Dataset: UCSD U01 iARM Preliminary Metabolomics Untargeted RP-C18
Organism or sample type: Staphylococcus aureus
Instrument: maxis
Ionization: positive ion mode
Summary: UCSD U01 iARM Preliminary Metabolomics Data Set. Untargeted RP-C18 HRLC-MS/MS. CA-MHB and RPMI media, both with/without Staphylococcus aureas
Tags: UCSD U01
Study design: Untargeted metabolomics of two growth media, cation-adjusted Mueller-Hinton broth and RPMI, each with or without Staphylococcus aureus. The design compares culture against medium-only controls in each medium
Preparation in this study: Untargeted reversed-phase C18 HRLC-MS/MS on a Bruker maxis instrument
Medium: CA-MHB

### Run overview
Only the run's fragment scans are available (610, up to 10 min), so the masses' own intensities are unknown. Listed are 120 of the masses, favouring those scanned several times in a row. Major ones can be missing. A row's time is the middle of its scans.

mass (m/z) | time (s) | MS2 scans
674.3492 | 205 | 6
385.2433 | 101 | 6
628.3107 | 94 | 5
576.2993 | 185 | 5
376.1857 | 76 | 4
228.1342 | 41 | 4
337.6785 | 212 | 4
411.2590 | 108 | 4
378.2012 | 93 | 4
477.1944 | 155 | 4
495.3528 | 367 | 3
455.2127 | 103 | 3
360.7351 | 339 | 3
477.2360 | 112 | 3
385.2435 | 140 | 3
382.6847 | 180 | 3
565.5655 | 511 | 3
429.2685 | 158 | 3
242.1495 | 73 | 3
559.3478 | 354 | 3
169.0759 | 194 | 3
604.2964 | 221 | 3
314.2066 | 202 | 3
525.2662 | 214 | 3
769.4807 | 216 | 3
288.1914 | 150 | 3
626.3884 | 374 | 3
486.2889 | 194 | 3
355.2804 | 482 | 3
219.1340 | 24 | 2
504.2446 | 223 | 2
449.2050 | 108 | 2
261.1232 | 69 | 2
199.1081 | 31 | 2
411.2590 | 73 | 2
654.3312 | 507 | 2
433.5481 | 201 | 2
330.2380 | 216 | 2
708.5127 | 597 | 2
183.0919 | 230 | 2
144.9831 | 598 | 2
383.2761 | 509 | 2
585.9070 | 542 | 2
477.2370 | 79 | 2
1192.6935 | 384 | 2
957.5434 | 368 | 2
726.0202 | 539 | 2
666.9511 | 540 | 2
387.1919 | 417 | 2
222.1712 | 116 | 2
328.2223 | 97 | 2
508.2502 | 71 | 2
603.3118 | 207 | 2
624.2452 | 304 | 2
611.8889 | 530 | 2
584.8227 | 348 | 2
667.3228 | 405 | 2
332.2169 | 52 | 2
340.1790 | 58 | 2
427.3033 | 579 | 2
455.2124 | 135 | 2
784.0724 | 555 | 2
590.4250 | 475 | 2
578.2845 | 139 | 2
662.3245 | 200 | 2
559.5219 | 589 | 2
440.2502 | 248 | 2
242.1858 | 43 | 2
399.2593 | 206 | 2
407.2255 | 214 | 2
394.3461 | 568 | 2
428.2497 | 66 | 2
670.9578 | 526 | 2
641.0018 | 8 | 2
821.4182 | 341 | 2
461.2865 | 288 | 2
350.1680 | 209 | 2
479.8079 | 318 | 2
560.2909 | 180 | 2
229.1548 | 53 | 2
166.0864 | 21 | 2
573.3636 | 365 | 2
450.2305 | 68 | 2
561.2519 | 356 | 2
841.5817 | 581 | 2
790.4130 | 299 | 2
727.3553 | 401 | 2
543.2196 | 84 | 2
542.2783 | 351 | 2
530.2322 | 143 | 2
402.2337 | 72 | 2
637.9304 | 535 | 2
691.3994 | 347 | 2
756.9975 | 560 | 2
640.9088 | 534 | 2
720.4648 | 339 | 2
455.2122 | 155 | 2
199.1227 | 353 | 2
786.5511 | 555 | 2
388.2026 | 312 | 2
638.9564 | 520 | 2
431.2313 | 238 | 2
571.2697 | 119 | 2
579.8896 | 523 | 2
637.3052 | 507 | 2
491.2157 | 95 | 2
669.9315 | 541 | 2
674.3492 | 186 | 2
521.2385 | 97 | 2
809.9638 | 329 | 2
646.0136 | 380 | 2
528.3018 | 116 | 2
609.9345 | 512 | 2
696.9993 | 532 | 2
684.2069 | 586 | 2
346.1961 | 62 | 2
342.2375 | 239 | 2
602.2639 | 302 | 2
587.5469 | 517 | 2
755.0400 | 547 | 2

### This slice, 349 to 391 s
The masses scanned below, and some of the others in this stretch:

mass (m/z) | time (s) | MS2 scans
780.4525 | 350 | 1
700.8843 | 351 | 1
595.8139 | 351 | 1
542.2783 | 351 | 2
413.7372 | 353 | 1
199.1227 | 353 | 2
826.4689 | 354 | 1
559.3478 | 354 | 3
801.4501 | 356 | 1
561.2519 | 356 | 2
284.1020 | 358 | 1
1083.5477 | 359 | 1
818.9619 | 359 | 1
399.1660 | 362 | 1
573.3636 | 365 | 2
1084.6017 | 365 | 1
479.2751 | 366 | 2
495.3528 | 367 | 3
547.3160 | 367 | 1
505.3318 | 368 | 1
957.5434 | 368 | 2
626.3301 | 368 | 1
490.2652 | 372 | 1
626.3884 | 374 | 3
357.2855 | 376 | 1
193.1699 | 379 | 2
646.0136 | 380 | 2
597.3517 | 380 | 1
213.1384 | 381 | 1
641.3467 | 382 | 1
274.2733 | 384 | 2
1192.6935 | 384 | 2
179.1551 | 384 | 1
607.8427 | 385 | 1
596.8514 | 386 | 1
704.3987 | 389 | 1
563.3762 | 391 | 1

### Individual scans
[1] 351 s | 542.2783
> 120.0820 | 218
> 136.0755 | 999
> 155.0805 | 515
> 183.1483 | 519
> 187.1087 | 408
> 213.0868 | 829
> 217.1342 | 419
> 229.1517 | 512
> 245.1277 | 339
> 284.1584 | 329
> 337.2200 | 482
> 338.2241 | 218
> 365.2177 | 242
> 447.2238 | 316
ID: Formula: undetermined. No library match.

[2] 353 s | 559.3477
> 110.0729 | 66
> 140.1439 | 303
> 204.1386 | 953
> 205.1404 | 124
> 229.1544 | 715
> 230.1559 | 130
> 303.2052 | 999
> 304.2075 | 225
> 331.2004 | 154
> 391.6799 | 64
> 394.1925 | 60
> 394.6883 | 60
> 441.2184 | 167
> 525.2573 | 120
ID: Best ion formula, uncertain: C30H47N4O6+. Estimated probability 0.51.
Assigned peaks: m/z 140.1439 C9H18N+; m/z 204.1386 C13H18NO+; m/z 229.1544 C11H21N2O3+

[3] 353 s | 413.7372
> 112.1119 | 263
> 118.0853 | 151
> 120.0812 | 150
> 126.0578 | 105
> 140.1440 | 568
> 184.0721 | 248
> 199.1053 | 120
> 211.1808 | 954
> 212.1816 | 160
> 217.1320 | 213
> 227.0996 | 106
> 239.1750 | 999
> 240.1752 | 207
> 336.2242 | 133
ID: Low-mass fragments fit 140.1440 C9H18N+, 118.0853 C5H12NO2+, 112.1119 C7H14N+. Formula: undetermined. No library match.

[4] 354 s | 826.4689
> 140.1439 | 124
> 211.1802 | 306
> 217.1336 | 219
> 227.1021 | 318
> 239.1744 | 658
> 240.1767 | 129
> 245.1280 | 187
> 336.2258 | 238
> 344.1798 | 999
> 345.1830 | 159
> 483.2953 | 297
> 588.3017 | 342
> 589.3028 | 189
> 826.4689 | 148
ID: Ion C42H64N7O10+, likely [M+H]+ of C42H63N7O10; structure open. Estimated probability 0.82. Likely class: Carboxylic acids and derivatives.
Assigned peaks: m/z 140.1439 C9H18N+; m/z 211.1802 C12H23N2O+; m/z 217.1336 C13H17N2O+; m/z 826.4689 C42H64N7O10+ precursor

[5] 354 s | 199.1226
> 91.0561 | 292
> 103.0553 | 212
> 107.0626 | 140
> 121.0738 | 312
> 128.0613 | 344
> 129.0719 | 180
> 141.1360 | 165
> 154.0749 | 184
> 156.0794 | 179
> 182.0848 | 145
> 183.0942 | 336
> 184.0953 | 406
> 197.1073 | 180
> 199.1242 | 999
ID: Best ion formula, uncertain: C13H15N2+.

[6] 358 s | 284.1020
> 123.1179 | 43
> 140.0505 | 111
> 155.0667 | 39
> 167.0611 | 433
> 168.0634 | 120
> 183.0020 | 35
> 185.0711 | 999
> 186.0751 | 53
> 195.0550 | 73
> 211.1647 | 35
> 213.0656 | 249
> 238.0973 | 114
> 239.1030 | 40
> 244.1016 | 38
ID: Ion C15H14N3O3+, likely [M+H]+ of C15H13N3O3; structure open. Estimated probability 0.95. Likely class: Indoles and derivatives.
Assigned peaks: m/z 140.0505 C10H6N+; m/z 167.0611 C11H7N2+; m/z 185.0711 C11H9N2O+ (loss of C4H5NO2); m/z 195.0550 C12H7N2O+ (loss of C3H7NO2); m/z 213.0656 C12H9N2O2+ (loss of C3H5NO); m/z 238.0973 C14H12N3O+ (loss of CH2O2)
Possible structures for C15H13N3O3 [M+H]+ (probability): 2-(9H-pyrido[3,4-b]indole-3-carbonylamino)propanoic acid, CC(NC(=O)c1cc2c(cn1)[nH]c1ccccc12)C(=O)O (0.51); CC(NC(=O)c1nccc2c1[nH]c1ccccc12)C(=O)O (in silico) (0.08); something else (0.41)

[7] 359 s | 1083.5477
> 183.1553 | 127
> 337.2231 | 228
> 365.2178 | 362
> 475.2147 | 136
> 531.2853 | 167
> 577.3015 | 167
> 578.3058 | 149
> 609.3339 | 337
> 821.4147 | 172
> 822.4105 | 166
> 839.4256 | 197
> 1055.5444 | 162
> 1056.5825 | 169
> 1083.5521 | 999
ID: Formula: undetermined. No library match.

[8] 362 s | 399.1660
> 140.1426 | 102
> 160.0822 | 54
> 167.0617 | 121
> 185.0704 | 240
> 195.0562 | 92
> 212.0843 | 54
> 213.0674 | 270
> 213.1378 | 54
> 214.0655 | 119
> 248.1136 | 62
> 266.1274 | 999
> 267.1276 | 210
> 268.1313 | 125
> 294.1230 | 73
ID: Ion C20H23N4O5+, likely [M+H]+ of C20H22N4O5; structure open. Estimated probability 0.92.
Assigned peaks: m/z 167.0617 C11H7N2+; m/z 185.0704 C11H9N2O+; m/z 195.0562 C12H7N2O+; m/z 213.0674 C12H9N2O2+; m/z 267.1276 C15H15N4O+; m/z 294.1230 C17H16N3O2+
Possible structures for C20H22N4O5 [M+H]+ (probability): CC(C)C(NC(=O)c1cc2c(cn1)[nH]c1ccccc12)C(=O)NC(CO)C(=O)O (in silico) (0.20); something else (0.80)

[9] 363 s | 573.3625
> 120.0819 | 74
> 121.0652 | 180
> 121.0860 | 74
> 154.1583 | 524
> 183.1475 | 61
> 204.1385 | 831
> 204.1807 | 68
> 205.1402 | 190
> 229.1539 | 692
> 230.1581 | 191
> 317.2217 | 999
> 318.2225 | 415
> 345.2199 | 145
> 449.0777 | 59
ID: Low-mass fragments fit 154.1583 C10H20N+, 121.0860 C5H13O3+. Formula: undetermined. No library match.

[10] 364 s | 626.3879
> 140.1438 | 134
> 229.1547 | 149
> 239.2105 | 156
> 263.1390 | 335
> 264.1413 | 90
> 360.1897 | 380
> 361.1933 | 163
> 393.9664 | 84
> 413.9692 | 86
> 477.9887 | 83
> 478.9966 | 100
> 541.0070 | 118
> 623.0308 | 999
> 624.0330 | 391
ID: Best ion formula, uncertain: C34H52N5O6+. Much of the strong signal is not assigned to this ion.

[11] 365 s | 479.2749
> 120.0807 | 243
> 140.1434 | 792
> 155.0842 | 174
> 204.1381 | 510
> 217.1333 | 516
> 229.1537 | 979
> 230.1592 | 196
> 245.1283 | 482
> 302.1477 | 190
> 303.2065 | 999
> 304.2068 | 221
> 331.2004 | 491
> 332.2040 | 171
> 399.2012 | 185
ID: Low-mass fragments fit 140.1434 C9H18N+. Tentative formulas, best first: C25H39N2O7+ 0.12. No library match.

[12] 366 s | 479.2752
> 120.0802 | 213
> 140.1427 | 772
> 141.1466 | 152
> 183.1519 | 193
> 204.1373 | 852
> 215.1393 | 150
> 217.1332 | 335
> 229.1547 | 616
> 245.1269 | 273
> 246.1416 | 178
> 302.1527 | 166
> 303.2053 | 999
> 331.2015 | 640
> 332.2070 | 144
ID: Low-mass fragments fit 140.1427 C9H18N+. Formula: undetermined. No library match.

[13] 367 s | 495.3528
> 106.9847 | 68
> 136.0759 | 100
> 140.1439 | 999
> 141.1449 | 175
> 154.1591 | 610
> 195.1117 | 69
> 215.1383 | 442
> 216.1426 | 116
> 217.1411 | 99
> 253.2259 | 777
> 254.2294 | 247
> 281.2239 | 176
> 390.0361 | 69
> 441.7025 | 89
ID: Low-mass fragments fit 154.1591 C10H20N+, 140.1439 C9H18N+. Formula: undetermined. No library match.

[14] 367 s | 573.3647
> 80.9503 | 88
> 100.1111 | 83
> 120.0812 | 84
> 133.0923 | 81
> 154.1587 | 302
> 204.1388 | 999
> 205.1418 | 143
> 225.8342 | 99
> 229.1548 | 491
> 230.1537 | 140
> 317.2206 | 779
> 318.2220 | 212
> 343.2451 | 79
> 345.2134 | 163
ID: Low-mass fragments fit 154.1587 C10H20N+, 100.1111 C6H14N+. Formula: undetermined. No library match.

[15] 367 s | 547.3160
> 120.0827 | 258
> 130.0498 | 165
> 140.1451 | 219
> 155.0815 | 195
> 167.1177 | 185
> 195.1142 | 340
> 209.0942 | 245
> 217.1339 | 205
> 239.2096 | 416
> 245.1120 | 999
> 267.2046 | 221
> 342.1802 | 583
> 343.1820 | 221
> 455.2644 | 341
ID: Low-mass fragments fit 140.1451 C9H18N+. Formula: undetermined. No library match.

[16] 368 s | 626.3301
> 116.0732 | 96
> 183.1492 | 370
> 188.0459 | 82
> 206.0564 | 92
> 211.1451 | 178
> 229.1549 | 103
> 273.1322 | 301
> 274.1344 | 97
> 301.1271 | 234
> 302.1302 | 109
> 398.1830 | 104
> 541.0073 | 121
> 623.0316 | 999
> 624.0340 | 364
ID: Ion C31H44N7O7+, likely [M+H]+ of C31H43N7O7; structure open. Much of the strong signal is not assigned to this ion.

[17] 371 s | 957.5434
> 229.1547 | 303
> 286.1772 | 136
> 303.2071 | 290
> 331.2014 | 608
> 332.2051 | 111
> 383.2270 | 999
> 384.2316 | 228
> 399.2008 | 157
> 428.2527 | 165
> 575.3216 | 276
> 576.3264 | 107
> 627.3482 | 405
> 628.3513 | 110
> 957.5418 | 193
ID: Ion C51H73N8O10+, likely [M+H]+ of C51H72N8O10; structure open. Estimated probability 0.81.

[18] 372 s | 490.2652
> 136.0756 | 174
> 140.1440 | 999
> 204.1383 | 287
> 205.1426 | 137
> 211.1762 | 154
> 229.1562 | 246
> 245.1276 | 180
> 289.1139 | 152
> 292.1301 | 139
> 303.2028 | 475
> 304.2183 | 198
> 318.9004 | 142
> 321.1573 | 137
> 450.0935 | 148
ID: Low-mass fragments fit 140.1440 C9H18N+. Formula: undetermined. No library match.

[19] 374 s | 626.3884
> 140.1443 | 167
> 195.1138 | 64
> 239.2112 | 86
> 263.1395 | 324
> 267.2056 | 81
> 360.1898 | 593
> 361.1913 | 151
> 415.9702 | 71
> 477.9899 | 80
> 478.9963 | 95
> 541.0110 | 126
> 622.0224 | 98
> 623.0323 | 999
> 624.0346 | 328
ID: Best ion formula, uncertain: C34H52N5O6+. Much of the strong signal is not assigned to this ion.

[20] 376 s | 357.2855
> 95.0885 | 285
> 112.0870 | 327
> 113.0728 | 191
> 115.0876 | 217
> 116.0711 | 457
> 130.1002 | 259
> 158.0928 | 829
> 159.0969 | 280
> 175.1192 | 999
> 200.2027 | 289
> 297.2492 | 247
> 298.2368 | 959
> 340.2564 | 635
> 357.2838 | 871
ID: [M+H]+ of C18H36N4O3. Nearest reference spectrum Arg-C12:0, CCCCCCCCCCCC(=O)NC(CCCN=C(N)N)C(=O)O; the fit is partial, so an isomer is as likely. Chain isomers are possible.
Assigned peaks: m/z 112.0870 C5H10N3+; m/z 113.0728 C5H9N2O+; m/z 115.0876 C5H11N2O+; m/z 116.0711 C5H10NO2+; m/z 158.0928 C6H12N3O2+; m/z 175.1192 C6H15N4O2+; m/z 200.2027 C12H26NO+; m/z 298.2368 C17H32NO3+ (loss of CH5N3); m/z 357.2838 C18H37N4O3+ precursor

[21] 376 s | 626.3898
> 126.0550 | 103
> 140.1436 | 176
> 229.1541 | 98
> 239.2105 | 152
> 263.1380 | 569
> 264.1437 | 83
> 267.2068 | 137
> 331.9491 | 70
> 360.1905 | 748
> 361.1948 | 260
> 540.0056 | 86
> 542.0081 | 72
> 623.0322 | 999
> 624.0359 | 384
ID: Best ion formula, uncertain: C34H52N5O6+. Estimated probability 0.58.
Assigned peaks: m/z 126.0550 C6H8NO2+; m/z 140.1436 C9H18N+; m/z 229.1541 C11H21N2O3+; m/z 239.2105 C14H27N2O+

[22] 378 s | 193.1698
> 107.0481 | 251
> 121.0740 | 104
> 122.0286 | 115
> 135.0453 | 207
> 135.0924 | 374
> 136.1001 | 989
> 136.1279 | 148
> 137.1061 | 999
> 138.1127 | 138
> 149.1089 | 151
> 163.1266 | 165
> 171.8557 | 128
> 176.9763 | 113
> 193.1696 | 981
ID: Tentative formulas, best first: C12H21N2+ 0.23. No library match.

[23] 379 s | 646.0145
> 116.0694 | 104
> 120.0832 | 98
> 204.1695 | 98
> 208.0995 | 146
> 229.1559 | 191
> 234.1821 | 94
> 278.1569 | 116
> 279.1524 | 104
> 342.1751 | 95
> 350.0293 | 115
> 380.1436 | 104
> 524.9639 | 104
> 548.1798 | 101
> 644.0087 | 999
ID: Low-mass fragments fit 116.0694 C5H10NO2+. Formula: undetermined. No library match.

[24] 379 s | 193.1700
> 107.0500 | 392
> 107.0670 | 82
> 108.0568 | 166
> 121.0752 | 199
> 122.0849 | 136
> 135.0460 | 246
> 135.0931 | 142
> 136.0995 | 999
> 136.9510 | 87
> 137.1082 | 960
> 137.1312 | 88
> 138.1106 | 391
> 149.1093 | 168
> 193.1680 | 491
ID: Precursor loses C4H8 to 137.1082. Formula: undetermined. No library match.

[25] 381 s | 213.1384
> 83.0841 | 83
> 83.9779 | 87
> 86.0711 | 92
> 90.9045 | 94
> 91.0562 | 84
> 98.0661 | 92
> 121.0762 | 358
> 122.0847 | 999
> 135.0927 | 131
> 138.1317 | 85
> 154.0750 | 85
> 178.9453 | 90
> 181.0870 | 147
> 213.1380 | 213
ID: Ion C14H17N2+, likely [M+H]+ of C14H16N2; structure open. Estimated probability 0.82.
Assigned peaks: m/z 83.0841 C6H11+; m/z 91.0562 C7H7+; m/z 121.0762 C7H9N2+ (loss of C7H8); m/z 135.0927 C8H11N2+ (loss of C6H6); m/z 213.1380 C14H17N2+ precursor

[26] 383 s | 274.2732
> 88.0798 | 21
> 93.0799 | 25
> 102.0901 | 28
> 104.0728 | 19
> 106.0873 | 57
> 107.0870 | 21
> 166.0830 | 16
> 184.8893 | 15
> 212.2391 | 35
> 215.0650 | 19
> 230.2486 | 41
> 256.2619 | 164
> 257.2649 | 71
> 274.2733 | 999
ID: Best ion formula, uncertain: C16H36NO2+. Estimated probability 0.86.
Assigned peaks: m/z 102.0901 C5H12NO+; m/z 104.0728 C4H10NO2+; m/z 106.0873 C4H12NO2+; m/z 107.0870 C8H11+; m/z 212.2391 C14H30N+ (loss of C2H6O2); m/z 230.2486 C14H32NO+ (loss of C2H4O); m/z 256.2619 C16H34NO+ (loss of H2O); m/z 274.2733 C16H36NO2+ precursor
Possible structures (probability): Palmitic acid, CCCCCCCCCCCCCCCC(=O)O as [M+NH4]+ (0.26); Lauryldiethanolamine, CCCCCCCCCCCCN(CCO)CCO as [M+H]+ (0.09); something else (0.65)

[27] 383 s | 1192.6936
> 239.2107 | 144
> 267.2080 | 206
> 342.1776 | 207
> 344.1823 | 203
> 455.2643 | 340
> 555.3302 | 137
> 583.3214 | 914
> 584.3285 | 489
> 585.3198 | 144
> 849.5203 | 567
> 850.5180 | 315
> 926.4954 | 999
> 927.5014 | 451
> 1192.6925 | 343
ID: Best ion formula, uncertain: C60H94N11O14+. Estimated probability 0.59.
Assigned peaks: m/z 239.2107 C14H27N2O+; m/z 1192.6925 C60H94N11O14+ precursor

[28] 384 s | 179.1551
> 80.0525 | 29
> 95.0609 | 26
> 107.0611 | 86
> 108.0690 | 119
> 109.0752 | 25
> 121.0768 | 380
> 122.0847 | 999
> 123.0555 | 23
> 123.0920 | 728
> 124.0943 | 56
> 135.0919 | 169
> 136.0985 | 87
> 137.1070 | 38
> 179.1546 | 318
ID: Ion C11H19N2+, likely [M+H]+ of C11H18N2; structure open. Estimated probability 0.99.
Assigned peaks: m/z 107.0611 C6H7N2+ (loss of C5H12); m/z 121.0768 C7H9N2+ (loss of C4H10); m/z 123.0920 C7H11N2+ (loss of C4H8); m/z 135.0919 C8H11N2+ (loss of C3H8); m/z 179.1546 C11H19N2+ precursor
Possible structures for C11H18N2 [M+H]+ (probability): Cc1cnc(C)c(CCC(C)C)n1 (0.48); 3,5-dimethyl-2-(3-methylbutyl)pyrazine, Cc1cnc(CCC(C)C)c(C)n1 (0.12); 5-Isopentyl-2,3-dimethylpyrazine, Cc1ncc(CCC(C)C)nc1C (0.04); something else (0.36)

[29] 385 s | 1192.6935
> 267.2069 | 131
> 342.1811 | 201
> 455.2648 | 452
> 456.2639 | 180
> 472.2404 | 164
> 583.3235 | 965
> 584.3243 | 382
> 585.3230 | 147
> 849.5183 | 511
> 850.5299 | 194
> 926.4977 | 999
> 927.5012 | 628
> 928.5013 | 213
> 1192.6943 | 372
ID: Best ion formula, uncertain: C60H94N11O14+. Estimated probability 0.59.

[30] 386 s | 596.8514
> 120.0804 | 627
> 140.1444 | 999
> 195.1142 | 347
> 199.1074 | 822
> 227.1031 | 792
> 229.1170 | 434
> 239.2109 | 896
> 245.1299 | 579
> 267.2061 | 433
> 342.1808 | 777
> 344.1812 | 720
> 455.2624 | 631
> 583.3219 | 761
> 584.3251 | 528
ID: Low-mass fragments fit 140.1444 C9H18N+. Formula: undetermined. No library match.

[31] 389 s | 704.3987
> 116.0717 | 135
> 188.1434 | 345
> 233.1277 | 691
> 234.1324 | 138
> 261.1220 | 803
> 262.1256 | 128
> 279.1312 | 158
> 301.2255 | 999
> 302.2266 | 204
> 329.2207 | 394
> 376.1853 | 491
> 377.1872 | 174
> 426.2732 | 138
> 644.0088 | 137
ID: Ion C39H54N5O7+, likely [M+H]+ of C39H53N5O7; structure open. Estimated probability 0.81. Likely class: Carboxylic acids and derivatives.
Assigned peaks: m/z 116.0717 C5H10NO2+; m/z 188.1434 C13H18N+; m/z 279.1312 C9H19N4O6+

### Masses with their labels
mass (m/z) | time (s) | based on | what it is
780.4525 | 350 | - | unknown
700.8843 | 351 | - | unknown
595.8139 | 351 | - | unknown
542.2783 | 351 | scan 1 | unknown
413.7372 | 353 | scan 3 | unknown
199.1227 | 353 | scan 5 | tentatively C13H15N2+
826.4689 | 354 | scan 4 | probably C42H63N7O10 [M+H]+
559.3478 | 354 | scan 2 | tentatively C30H47N4O6+
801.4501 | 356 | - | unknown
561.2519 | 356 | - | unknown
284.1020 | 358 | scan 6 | probably C15H13N3O3 [M+H]+
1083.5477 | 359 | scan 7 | unknown
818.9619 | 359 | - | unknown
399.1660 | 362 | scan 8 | probably C20H22N4O5 [M+H]+
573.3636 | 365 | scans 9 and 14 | unknown
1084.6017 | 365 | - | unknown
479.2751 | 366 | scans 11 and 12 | unknown
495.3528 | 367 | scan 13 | unknown
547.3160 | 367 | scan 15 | unknown
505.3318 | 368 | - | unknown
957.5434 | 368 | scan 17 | probably C51H72N8O10 [M+H]+
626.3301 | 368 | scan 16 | probably C31H43N7O7 [M+H]+ (the spectrum may be mixed)
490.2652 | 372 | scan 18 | unknown
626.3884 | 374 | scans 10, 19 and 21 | tentatively C34H52N5O6+ (the spectrum may be mixed)
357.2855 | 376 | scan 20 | tentatively Arg-C12:0 or an isomer, C18H36N4O3 [M+H]+
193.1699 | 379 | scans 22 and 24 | unknown
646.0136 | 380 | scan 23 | unknown
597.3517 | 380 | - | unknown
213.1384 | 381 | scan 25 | probably C14H16N2 [M+H]+
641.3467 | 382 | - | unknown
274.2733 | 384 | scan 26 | tentatively C16H36NO2+
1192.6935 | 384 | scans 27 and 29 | tentatively C60H94N11O14+
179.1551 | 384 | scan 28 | probably C11H18N2 [M+H]+
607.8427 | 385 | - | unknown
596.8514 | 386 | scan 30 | unknown
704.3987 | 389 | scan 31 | probably C39H53N5O7 [M+H]+
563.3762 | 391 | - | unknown